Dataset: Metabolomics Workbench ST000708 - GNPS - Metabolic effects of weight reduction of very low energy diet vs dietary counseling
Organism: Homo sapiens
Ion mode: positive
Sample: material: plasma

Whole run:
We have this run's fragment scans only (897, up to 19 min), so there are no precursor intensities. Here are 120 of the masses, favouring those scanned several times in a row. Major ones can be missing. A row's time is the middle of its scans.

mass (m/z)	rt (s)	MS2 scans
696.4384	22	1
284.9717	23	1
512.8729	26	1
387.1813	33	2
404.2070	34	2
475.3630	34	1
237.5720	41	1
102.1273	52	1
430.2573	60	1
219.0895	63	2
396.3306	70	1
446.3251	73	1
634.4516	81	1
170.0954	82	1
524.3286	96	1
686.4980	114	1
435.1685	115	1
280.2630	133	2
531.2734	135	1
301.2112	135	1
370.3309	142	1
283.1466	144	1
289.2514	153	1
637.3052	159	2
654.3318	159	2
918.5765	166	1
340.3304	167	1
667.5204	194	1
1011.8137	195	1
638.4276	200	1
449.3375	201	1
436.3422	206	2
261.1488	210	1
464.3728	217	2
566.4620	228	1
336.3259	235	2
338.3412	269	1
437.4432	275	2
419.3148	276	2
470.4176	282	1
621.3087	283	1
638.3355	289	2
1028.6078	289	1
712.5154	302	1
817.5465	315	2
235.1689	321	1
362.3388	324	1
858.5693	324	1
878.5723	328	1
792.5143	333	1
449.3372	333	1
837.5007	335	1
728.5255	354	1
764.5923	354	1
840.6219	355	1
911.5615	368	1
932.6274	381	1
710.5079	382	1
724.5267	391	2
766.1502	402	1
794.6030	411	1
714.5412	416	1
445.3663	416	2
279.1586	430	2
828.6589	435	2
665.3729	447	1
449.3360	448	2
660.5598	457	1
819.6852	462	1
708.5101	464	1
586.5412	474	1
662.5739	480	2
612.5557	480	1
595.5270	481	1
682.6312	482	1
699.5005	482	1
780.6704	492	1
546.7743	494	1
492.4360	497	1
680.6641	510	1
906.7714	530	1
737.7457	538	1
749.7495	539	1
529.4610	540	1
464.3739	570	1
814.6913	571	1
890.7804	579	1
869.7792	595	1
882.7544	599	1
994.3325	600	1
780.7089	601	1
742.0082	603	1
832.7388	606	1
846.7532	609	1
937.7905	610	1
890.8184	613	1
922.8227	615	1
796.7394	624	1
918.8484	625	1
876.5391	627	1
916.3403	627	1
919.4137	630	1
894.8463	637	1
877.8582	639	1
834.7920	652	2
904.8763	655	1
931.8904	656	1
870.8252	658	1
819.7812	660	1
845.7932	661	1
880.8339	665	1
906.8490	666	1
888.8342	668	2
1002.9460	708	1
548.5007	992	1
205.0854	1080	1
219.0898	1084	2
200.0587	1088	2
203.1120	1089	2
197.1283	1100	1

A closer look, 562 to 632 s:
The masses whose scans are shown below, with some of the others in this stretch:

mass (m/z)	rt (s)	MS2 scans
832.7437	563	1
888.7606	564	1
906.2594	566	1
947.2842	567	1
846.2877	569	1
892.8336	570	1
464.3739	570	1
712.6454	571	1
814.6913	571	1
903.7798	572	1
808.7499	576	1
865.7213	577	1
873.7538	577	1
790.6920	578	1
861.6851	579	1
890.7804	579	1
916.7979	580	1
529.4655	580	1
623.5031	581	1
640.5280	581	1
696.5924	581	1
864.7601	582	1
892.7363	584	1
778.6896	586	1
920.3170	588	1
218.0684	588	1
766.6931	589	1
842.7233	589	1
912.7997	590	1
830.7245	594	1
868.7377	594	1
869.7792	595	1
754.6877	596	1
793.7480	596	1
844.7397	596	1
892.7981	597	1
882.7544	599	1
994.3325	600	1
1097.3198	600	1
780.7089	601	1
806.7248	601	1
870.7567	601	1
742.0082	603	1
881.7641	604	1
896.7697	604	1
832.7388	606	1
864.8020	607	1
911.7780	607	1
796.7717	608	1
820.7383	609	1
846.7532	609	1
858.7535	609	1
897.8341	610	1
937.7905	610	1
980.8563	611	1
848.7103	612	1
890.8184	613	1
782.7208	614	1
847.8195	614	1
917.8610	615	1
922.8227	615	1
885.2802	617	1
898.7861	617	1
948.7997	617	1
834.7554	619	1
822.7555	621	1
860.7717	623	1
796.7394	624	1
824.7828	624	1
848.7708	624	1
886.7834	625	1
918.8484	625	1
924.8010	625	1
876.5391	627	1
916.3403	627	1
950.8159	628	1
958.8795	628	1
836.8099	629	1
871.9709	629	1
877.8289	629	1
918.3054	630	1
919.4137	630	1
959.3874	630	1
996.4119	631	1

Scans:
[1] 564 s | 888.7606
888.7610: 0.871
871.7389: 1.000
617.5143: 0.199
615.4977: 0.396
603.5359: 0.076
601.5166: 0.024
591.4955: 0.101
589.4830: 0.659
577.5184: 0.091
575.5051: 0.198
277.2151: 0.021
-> C55H102NO7+; most likely C55H98O7 as [M+NH4]+. No structure assigned. Estimated probability 0.99. Class: Glycerolipids.
Fragment ions: 575.5051 C37H67O4+; 577.5184 C37H69O4+; 589.4830 C37H65O5+; 591.4955 C37H67O5+; 603.5359 C39H71O4+; 615.4977 C39H67O5+; 617.5143 C39H69O5+; 871.7389 C55H99O7+; 888.7610 precursor

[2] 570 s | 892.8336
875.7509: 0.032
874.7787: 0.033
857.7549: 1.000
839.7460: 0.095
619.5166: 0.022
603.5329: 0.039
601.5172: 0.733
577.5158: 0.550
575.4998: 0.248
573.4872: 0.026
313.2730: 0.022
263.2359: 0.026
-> Composition C56H110NO6+; not identified further. Some main peaks are unassigned, so the spectrum may be mixed.

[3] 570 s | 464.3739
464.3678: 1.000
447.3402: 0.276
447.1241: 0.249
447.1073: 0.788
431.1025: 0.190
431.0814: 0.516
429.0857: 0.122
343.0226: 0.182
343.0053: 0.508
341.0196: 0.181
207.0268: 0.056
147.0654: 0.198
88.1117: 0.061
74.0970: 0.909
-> Low-mass fragments fit 88.1117 C5H14N+, 74.0970 C4H12N+.

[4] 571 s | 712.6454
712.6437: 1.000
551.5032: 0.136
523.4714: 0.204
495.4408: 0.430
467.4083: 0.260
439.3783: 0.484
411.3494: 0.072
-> [M+NH4]+ of TG 40:0, C43H82O6 (rule-based lipid annotation). Sum composition; the individual chains are not resolved.
Fragment ions: 439.3783 C27H51O4+; 467.4083 C29H55O4+; 495.4408 C31H59O4+; 523.4714 C33H63O4+; 551.5032 C35H67O4+; 712.6437 precursor

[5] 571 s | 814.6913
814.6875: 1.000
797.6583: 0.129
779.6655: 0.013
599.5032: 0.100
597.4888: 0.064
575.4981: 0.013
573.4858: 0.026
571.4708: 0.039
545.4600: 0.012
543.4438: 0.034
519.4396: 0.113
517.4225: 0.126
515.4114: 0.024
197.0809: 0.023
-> triacylglycerol; TG 48:5; C51H88O6; [M+NH4]+.
Fragment ions: 197.0809 C10H13O4+; 515.4114 C33H55O4+; 517.4225 C33H57O4+; 519.4396 C33H59O4+; 543.4438 C35H59O4+; 571.4708 C37H63O4+; 573.4858 C37H65O4+; 597.4888 C39H65O4+; 599.5032 C39H67O4+; 814.6875 precursor

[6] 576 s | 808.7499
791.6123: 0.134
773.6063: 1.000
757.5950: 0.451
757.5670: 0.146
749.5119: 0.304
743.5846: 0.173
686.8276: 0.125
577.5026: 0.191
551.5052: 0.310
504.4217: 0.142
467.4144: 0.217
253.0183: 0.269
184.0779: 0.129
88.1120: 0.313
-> Low-mass fragments fit 88.1120 C5H14N+.

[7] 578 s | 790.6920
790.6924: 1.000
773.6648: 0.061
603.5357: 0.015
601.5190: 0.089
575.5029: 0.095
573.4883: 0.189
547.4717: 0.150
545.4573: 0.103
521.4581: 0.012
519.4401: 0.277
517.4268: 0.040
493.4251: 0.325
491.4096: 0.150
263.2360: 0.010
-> Level 3: TG 46:3 | C49H88O6 | [M+NH4]+.
Fragment ions: 491.4096 C31H55O4+; 493.4251 C31H57O4+; 517.4268 C33H57O4+; 519.4401 C33H59O4+; 545.4573 C35H61O4+; 547.4717 C35H63O4+; 573.4883 C37H65O4+; 575.5029 C37H67O4+; 601.5190 C39H69O4+; 603.5357 C39H71O4+; 773.6648 C49H89O6+; 790.6924 precursor

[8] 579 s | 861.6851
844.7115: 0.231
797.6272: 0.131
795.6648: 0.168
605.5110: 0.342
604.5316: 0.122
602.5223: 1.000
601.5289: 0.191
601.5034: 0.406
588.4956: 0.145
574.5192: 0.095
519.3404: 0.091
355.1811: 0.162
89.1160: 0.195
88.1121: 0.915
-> Low-mass fragments fit 88.1121 C5H14N+.

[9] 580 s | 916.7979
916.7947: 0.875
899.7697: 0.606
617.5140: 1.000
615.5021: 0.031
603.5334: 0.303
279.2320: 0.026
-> C57H106NO7+; most likely C57H102O7 as [M+NH4]+. No structure assigned. Estimated probability 0.97. Class: Glycerolipids.
Fragment ions: 603.5334 C39H71O4+; 617.5140 C39H69O5+; 899.7697 C57H103O7+; 916.7947 precursor

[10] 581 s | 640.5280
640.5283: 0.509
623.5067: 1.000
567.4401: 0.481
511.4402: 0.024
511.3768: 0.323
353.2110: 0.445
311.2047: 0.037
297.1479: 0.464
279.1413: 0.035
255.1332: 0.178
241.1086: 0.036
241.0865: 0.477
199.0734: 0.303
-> C41H70NO4+; most likely C41H66O4 as [M+NH4]+. No structure assigned. Estimated probability 0.96.
Fragment ions: 241.0865 C15H13O3+; 297.1479 C19H21O3+; 511.3768 C33H51O4+; 567.4401 C37H59O4+; 623.5067 C41H67O4+; 640.5283 precursor

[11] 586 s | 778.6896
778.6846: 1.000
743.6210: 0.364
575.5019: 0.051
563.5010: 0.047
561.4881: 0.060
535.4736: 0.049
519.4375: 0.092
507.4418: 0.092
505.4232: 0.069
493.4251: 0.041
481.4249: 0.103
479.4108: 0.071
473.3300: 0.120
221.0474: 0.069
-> Lipid: TG 45:2 (C48H88O6, [M+NH4]+). Sum composition; the individual chains are not resolved.
Fragment ions: 479.4108 C30H55O4+; 481.4249 C30H57O4+; 493.4251 C31H57O4+; 505.4232 C32H57O4+; 507.4418 C32H59O4+; 535.4736 C34H63O4+; 561.4881 C36H65O4+; 563.5010 C36H67O4+; 575.5019 C37H67O4+; 778.6846 precursor

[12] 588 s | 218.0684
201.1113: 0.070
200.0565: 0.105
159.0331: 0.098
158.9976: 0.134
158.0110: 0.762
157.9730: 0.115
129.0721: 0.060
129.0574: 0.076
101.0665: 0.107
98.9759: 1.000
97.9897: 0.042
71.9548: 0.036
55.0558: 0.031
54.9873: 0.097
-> Likely calcium adduct ion: CaC5H17NO4Na+. Estimated probability 0.55.

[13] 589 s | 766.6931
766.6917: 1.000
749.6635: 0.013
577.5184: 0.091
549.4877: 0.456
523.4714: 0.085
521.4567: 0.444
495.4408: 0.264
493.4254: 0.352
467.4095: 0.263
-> Lipid: TG 44:1 (C47H88O6, [M+NH4]+). Only the total of carbons and double bonds is known.
Fragment ions: 467.4095 C29H55O4+; 493.4254 C31H57O4+; 495.4408 C31H59O4+; 521.4567 C33H61O4+; 523.4714 C33H63O4+; 549.4877 C35H65O4+; 577.5184 C37H69O4+; 766.6917 precursor

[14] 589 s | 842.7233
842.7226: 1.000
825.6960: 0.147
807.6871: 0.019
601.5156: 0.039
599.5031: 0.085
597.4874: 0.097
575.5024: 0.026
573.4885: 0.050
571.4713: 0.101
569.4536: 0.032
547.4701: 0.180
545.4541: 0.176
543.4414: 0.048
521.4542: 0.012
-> triacylglycerol; TG 50:5; C53H92O6; [M+NH4]+. Only the total of carbons and double bonds is known.
Fragment ions: 521.4542 C33H61O4+; 543.4414 C35H59O4+; 545.4541 C35H61O4+; 547.4701 C35H63O4+; 569.4536 C37H61O4+; 571.4713 C37H63O4+; 573.4885 C37H65O4+; 575.5024 C37H67O4+; 597.4874 C39H65O4+; 599.5031 C39H67O4+; 601.5156 C39H69O4+; 807.6871 C53H91O5+; 825.6960 C53H93O6+; 842.7226 precursor

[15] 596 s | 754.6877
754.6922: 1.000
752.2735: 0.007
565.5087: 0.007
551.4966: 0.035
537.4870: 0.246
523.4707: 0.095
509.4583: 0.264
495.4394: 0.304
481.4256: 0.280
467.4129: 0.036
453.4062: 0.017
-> Lipid: TG 43:0 (C46H88O6, [M+NH4]+).
Fragment ions: 481.4256 C30H57O4+; 495.4394 C31H59O4+; 509.4583 C32H61O4+; 523.4707 C33H63O4+; 537.4870 C34H65O4+; 754.6922 precursor

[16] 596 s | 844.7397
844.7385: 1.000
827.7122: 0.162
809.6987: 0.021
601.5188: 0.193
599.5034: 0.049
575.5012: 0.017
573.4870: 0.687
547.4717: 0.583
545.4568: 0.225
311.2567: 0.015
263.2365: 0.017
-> Lipid: TG 50:4 (C53H94O6, [M+NH4]+).
Fragment ions: 545.4568 C35H61O4+; 547.4717 C35H63O4+; 573.4870 C37H65O4+; 599.5034 C39H67O4+; 601.5188 C39H69O4+; 827.7122 C53H95O6+; 844.7385 precursor

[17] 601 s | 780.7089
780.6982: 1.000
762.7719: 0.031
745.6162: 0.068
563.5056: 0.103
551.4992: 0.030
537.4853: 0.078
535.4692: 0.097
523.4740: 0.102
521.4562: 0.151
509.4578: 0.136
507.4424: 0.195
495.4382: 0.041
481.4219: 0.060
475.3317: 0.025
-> [M+NH4]+ of TG 45:1, C48H90O6 (rule-based lipid annotation).
Fragment ions: 495.4382 C31H59O4+; 507.4424 C32H59O4+; 509.4578 C32H61O4+; 521.4562 C33H61O4+; 523.4740 C33H63O4+; 535.4692 C34H63O4+; 537.4853 C34H65O4+; 563.5056 C36H67O4+; 780.6982 precursor

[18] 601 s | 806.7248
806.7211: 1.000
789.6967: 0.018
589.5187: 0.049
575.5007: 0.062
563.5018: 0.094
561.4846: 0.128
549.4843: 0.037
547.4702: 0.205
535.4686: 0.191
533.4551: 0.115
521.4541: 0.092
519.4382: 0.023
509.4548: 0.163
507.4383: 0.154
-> [M+NH4]+ of TG 47:2, C50H92O6 (rule-based lipid annotation). Only the total of carbons and double bonds is known.
Fragment ions: 507.4383 C32H59O4+; 509.4548 C32H61O4+; 519.4382 C33H59O4+; 521.4541 C33H61O4+; 533.4551 C34H61O4+; 547.4702 C35H63O4+; 561.4846 C36H65O4+; 563.5018 C36H67O4+; 575.5007 C37H67O4+; 589.5187 C38H69O4+; 789.6967 C50H93O6+; 806.7211 precursor

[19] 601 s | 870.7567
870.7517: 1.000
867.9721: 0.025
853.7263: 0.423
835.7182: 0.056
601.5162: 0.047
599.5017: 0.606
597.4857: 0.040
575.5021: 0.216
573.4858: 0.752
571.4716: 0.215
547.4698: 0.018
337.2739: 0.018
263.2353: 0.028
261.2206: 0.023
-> triacylglycerol; TG 52:5; C55H96O6; [M+NH4]+.
Fragment ions: 571.4716 C37H63O4+; 573.4858 C37H65O4+; 575.5021 C37H67O4+; 597.4857 C39H65O4+; 599.5017 C39H67O4+; 601.5162 C39H69O4+; 835.7182 C55H95O5+; 853.7263 C55H97O6+; 870.7517 precursor

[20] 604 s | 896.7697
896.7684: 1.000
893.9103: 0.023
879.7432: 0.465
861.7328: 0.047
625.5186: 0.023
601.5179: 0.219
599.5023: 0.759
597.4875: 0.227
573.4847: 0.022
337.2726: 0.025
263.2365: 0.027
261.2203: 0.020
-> [M+NH4]+ of TG 54:6, C57H98O6 (rule-based lipid annotation). Only the total of carbons and double bonds is known.
Fragment ions: 597.4875 C39H65O4+; 599.5023 C39H67O4+; 601.5179 C39H69O4+; 861.7328 C57H97O5+; 879.7432 C57H99O6+; 896.7684 precursor

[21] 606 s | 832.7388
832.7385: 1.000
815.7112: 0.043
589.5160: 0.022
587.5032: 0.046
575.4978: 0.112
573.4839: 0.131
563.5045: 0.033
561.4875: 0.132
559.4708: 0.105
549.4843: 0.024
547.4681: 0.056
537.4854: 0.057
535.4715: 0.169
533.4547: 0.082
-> Level 3: TG 49:3 | C52H94O6 | [M+NH4]+. Sum composition; the individual chains are not resolved.
Fragment ions: 533.4547 C34H61O4+; 535.4715 C34H63O4+; 537.4854 C34H65O4+; 559.4708 C36H63O4+; 561.4875 C36H65O4+; 563.5045 C36H67O4+; 587.5032 C38H67O4+; 589.5160 C38H69O4+; 815.7112 C52H95O6+; 832.7385 precursor

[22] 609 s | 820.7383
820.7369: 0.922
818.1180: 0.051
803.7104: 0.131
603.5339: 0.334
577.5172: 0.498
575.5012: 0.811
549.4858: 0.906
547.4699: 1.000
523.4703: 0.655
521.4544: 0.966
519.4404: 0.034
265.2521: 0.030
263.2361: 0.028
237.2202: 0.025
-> [M+NH4]+ of TG 48:2, C51H94O6 (rule-based lipid annotation). Only the total of carbons and double bonds is known.
Fragment ions: 521.4544 C33H61O4+; 523.4703 C33H63O4+; 547.4699 C35H63O4+; 549.4858 C35H65O4+; 575.5012 C37H67O4+; 577.5172 C37H69O4+; 603.5339 C39H71O4+; 803.7104 C51H95O6+; 820.7369 precursor

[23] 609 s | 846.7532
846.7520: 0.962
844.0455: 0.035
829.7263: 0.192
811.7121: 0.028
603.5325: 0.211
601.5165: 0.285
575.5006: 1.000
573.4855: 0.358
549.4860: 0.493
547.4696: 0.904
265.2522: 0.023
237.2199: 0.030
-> Lipid: TG 50:3 (C53H96O6, [M+NH4]+). Only the total of carbons and double bonds is known.
Fragment ions: 547.4696 C35H63O4+; 549.4860 C35H65O4+; 573.4855 C37H65O4+; 575.5006 C37H67O4+; 601.5165 C39H69O4+; 603.5325 C39H71O4+; 829.7263 C53H97O6+; 846.7520 precursor

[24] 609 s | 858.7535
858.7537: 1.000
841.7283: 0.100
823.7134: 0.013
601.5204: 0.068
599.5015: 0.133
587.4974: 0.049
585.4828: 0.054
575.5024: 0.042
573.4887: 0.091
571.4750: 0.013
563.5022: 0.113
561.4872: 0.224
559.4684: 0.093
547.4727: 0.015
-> triacylglycerol; TG 51:4; C54H96O6; [M+NH4]+. Sum composition; the individual chains are not resolved.
Fragment ions: 547.4727 C35H63O4+; 561.4872 C36H65O4+; 563.5022 C36H67O4+; 571.4750 C37H63O4+; 573.4887 C37H65O4+; 575.5024 C37H67O4+; 599.5015 C39H67O4+; 601.5204 C39H69O4+; 823.7134 C54H95O5+; 841.7283 C54H97O6+; 858.7537 precursor

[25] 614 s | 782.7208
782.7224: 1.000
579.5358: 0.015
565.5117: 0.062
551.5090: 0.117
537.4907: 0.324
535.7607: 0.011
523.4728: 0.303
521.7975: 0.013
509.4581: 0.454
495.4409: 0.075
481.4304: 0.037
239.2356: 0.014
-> [M+NH4]+ of TG 45:0, C48H92O6 (rule-based lipid annotation).
Fragment ions: 495.4409 C31H59O4+; 509.4581 C32H61O4+; 523.4728 C33H63O4+; 537.4907 C34H65O4+; 782.7224 precursor

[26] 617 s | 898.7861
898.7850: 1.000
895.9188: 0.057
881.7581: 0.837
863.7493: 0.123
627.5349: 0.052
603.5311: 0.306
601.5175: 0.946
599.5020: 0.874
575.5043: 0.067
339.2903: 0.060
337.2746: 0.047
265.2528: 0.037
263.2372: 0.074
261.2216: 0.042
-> triacylglycerol; TG 54:5; C57H100O6; [M+NH4]+. Sum composition; the individual chains are not resolved.
Fragment ions: 261.2216 C18H29O+; 263.2372 C18H31O+; 337.2746 C21H37O3+; 339.2903 C21H39O3+; 575.5043 C37H67O4+; 599.5020 C39H67O4+; 601.5175 C39H69O4+; 603.5311 C39H71O4+; 627.5349 C41H71O4+; 863.7493 C57H99O5+; 881.7581 C57H101O6+; 898.7850 precursor

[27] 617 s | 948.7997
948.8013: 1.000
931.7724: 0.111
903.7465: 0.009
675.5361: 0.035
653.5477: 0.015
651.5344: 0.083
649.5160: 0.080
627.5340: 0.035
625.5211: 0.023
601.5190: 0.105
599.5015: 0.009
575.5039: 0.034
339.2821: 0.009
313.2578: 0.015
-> Lipid: TG 58:8 (C61H102O6, [M+NH4]+).
Fragment ions: 575.5039 C37H67O4+; 599.5015 C39H67O4+; 601.5190 C39H69O4+; 625.5211 C41H69O4+; 627.5340 C41H71O4+; 649.5160 C43H69O4+; 651.5344 C43H71O4+; 653.5477 C43H73O4+; 675.5361 C45H71O4+; 903.7465 C59H99O6+; 931.7724 C61H103O6+; 948.8013 precursor

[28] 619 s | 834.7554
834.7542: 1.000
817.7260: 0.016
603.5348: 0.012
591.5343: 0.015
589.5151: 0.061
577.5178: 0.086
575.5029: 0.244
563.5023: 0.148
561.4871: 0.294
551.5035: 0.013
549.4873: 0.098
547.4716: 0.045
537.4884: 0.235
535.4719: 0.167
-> Level 3: TG 49:2 | C52H96O6 | [M+NH4]+. Sum composition; the individual chains are not resolved.
Fragment ions: 535.4719 C34H63O4+; 537.4884 C34H65O4+; 547.4716 C35H63O4+; 549.4873 C35H65O4+; 551.5035 C35H67O4+; 561.4871 C36H65O4+; 563.5023 C36H67O4+; 575.5029 C37H67O4+; 577.5178 C37H69O4+; 591.5343 C38H71O4+; 603.5348 C39H71O4+; 817.7260 C52H97O6+; 834.7542 precursor

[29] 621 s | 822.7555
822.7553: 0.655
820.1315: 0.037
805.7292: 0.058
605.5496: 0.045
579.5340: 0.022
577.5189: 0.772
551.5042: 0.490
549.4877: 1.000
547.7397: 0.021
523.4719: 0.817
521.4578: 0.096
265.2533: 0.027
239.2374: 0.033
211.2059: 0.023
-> triacylglycerol; TG 48:1; C51H96O6; [M+NH4]+. Only the total of carbons and double bonds is known.
Fragment ions: 521.4578 C33H61O4+; 523.4719 C33H63O4+; 549.4877 C35H65O4+; 551.5042 C35H67O4+; 577.5189 C37H69O4+; 605.5496 C39H73O4+; 805.7292 C51H97O6+; 822.7553 precursor

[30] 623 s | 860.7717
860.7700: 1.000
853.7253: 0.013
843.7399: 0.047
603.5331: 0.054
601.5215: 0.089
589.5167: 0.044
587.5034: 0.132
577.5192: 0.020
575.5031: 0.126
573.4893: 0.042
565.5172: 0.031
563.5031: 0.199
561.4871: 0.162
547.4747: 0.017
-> Lipid: TG 51:3 (C54H98O6, [M+NH4]+). Sum composition; the individual chains are not resolved.
Fragment ions: 547.4747 C35H63O4+; 561.4871 C36H65O4+; 563.5031 C36H67O4+; 565.5172 C36H69O4+; 573.4893 C37H65O4+; 575.5031 C37H67O4+; 577.5192 C37H69O4+; 587.5034 C38H67O4+; 589.5167 C38H69O4+; 601.5215 C39H69O4+; 603.5331 C39H71O4+; 843.7399 C54H99O6+; 860.7700 precursor

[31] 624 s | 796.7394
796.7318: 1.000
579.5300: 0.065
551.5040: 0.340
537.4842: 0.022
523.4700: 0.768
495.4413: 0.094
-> [M+NH4]+ of TG 46:0, C49H94O6 (rule-based lipid annotation). Sum composition; the individual chains are not resolved.
Fragment ions: 495.4413 C31H59O4+; 523.4700 C33H63O4+; 551.5040 C35H67O4+; 796.7318 precursor

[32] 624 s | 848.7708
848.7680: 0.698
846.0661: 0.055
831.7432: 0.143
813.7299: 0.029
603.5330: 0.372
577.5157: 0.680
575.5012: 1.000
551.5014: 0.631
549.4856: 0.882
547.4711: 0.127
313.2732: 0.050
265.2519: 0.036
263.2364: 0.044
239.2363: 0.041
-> Level 3: TG 50:2 | C53H98O6 | [M+NH4]+.
Fragment ions: 239.2363 C16H31O+; 263.2364 C18H31O+; 313.2732 C19H37O3+; 547.4711 C35H63O4+; 549.4856 C35H65O4+; 551.5014 C35H67O4+; 575.5012 C37H67O4+; 577.5157 C37H69O4+; 603.5330 C39H71O4+; 831.7432 C53H99O6+; 848.7680 precursor

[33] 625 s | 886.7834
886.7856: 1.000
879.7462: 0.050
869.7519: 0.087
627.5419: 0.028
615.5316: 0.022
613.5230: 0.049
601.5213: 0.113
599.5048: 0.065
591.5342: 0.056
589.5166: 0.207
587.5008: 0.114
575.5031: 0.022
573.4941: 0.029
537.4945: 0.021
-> Lipid: TG 53:4 (C56H100O6, [M+NH4]+). Only the total of carbons and double bonds is known.
Fragment ions: 575.5031 C37H67O4+; 587.5008 C38H67O4+; 589.5166 C38H69O4+; 591.5342 C38H71O4+; 599.5048 C39H67O4+; 601.5213 C39H69O4+; 615.5316 C40H71O4+; 886.7856 precursor

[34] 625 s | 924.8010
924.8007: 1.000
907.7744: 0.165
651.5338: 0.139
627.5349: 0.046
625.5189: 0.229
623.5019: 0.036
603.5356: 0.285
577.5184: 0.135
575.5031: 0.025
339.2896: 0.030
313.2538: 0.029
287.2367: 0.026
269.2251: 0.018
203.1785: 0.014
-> Level 3: TG 56:6 | C59H102O6 | [M+NH4]+.
Fragment ions: 203.1785 C15H23+; 269.2251 C20H29+; 287.2367 C20H31O+; 313.2538 C22H33O+; 339.2896 C21H39O3+; 575.5031 C37H67O4+; 577.5184 C37H69O4+; 603.5356 C39H71O4+; 623.5019 C41H67O4+; 625.5189 C41H69O4+; 627.5349 C41H71O4+; 651.5338 C43H71O4+; 907.7744 C59H103O6+; 924.8007 precursor

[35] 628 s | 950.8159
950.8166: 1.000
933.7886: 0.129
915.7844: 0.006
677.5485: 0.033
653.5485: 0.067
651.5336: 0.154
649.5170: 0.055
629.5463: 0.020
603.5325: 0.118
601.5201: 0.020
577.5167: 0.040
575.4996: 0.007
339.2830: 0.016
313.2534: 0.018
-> [M+NH4]+ of TG 58:7, C61H104O6 (rule-based lipid annotation). Sum composition; the individual chains are not resolved.
Fragment ions: 313.2534 C22H33O+; 577.5167 C37H69O4+; 601.5201 C39H69O4+; 603.5325 C39H71O4+; 649.5170 C43H69O4+; 651.5336 C43H71O4+; 653.5485 C43H73O4+; 677.5485 C45H73O4+; 915.7844 C61H103O5+; 933.7886 C61H105O6+; 950.8166 precursor

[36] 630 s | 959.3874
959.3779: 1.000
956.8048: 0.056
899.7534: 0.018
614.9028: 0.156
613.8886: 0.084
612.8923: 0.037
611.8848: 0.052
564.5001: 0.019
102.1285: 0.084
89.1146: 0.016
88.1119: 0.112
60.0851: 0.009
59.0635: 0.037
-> Low-mass fragments fit 102.1285 C6H16N+, 88.1119 C5H14N+.

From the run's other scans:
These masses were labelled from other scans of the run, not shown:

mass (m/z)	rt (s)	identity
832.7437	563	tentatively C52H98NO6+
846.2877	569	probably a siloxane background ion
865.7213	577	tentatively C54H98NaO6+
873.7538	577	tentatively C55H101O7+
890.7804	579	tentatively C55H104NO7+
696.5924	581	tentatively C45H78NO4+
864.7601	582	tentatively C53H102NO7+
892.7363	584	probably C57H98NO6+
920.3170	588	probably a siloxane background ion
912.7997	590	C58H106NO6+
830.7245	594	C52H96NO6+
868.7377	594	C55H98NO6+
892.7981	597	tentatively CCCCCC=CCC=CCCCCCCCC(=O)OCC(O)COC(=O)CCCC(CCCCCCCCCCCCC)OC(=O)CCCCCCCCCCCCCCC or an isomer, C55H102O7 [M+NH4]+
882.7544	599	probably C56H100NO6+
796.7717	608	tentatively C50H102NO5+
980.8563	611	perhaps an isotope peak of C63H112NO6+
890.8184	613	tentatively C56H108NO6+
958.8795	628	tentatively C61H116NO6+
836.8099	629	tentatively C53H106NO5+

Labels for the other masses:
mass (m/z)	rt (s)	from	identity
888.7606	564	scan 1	probably C55H98O7 [M+NH4]+
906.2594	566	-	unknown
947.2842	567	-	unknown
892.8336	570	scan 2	probably C56H110NO6+ (the spectrum may be mixed)
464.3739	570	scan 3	unknown
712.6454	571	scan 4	TG 40:0, C43H82O6 [M+NH4]+
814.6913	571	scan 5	TG 48:5, C51H88O6 [M+NH4]+
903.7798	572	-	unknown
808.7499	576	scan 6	unknown
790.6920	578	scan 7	TG 46:3, C49H88O6 [M+NH4]+
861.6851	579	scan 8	unknown
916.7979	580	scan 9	probably C57H102O7 [M+NH4]+
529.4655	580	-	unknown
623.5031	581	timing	probably [M+H]+ of the molecule that gives 640.5280 (C41H66O4)
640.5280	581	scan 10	probably C41H66O4 [M+NH4]+
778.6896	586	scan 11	TG 45:2, C48H88O6 [M+NH4]+
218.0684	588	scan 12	probably a calcium adduct ion
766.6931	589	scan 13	TG 44:1, C47H88O6 [M+NH4]+
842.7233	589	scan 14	TG 50:5, C53H92O6 [M+NH4]+
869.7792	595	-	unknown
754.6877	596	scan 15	TG 43:0, C46H88O6 [M+NH4]+
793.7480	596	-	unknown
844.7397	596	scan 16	TG 50:4, C53H94O6 [M+NH4]+
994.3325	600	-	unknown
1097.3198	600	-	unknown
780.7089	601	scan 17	TG 45:1, C48H90O6 [M+NH4]+
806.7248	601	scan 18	TG 47:2, C50H92O6 [M+NH4]+
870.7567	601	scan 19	TG 52:5, C55H96O6 [M+NH4]+
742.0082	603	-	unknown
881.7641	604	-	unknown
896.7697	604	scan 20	TG 54:6, C57H98O6 [M+NH4]+
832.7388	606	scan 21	TG 49:3, C52H94O6 [M+NH4]+
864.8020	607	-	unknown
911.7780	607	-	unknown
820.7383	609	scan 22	TG 48:2, C51H94O6 [M+NH4]+
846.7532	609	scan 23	TG 50:3, C53H96O6 [M+NH4]+
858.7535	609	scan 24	TG 51:4, C54H96O6 [M+NH4]+
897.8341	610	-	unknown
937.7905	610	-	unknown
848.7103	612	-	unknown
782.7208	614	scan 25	TG 45:0, C48H92O6 [M+NH4]+
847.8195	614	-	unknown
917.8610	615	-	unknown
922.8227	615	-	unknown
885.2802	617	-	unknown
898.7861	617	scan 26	TG 54:5, C57H100O6 [M+NH4]+
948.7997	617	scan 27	TG 58:8, C61H102O6 [M+NH4]+
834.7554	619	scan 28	TG 49:2, C52H96O6 [M+NH4]+
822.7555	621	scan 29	TG 48:1, C51H96O6 [M+NH4]+
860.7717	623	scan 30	TG 51:3, C54H98O6 [M+NH4]+
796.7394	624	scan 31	TG 46:0, C49H94O6 [M+NH4]+
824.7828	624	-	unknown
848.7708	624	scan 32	TG 50:2, C53H98O6 [M+NH4]+
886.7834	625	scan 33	TG 53:4, C56H100O6 [M+NH4]+
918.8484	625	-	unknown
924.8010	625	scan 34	TG 56:6, C59H102O6 [M+NH4]+
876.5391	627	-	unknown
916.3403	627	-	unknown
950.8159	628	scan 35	TG 58:7, C61H104O6 [M+NH4]+
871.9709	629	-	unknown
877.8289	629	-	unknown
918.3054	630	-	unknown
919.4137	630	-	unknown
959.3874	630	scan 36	unknown
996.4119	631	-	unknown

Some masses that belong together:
- At 581 s, 2 masses probably come from one molecule, C41H66O4: 640.5280 [M+NH4]+ and 623.5031 [M+H]+.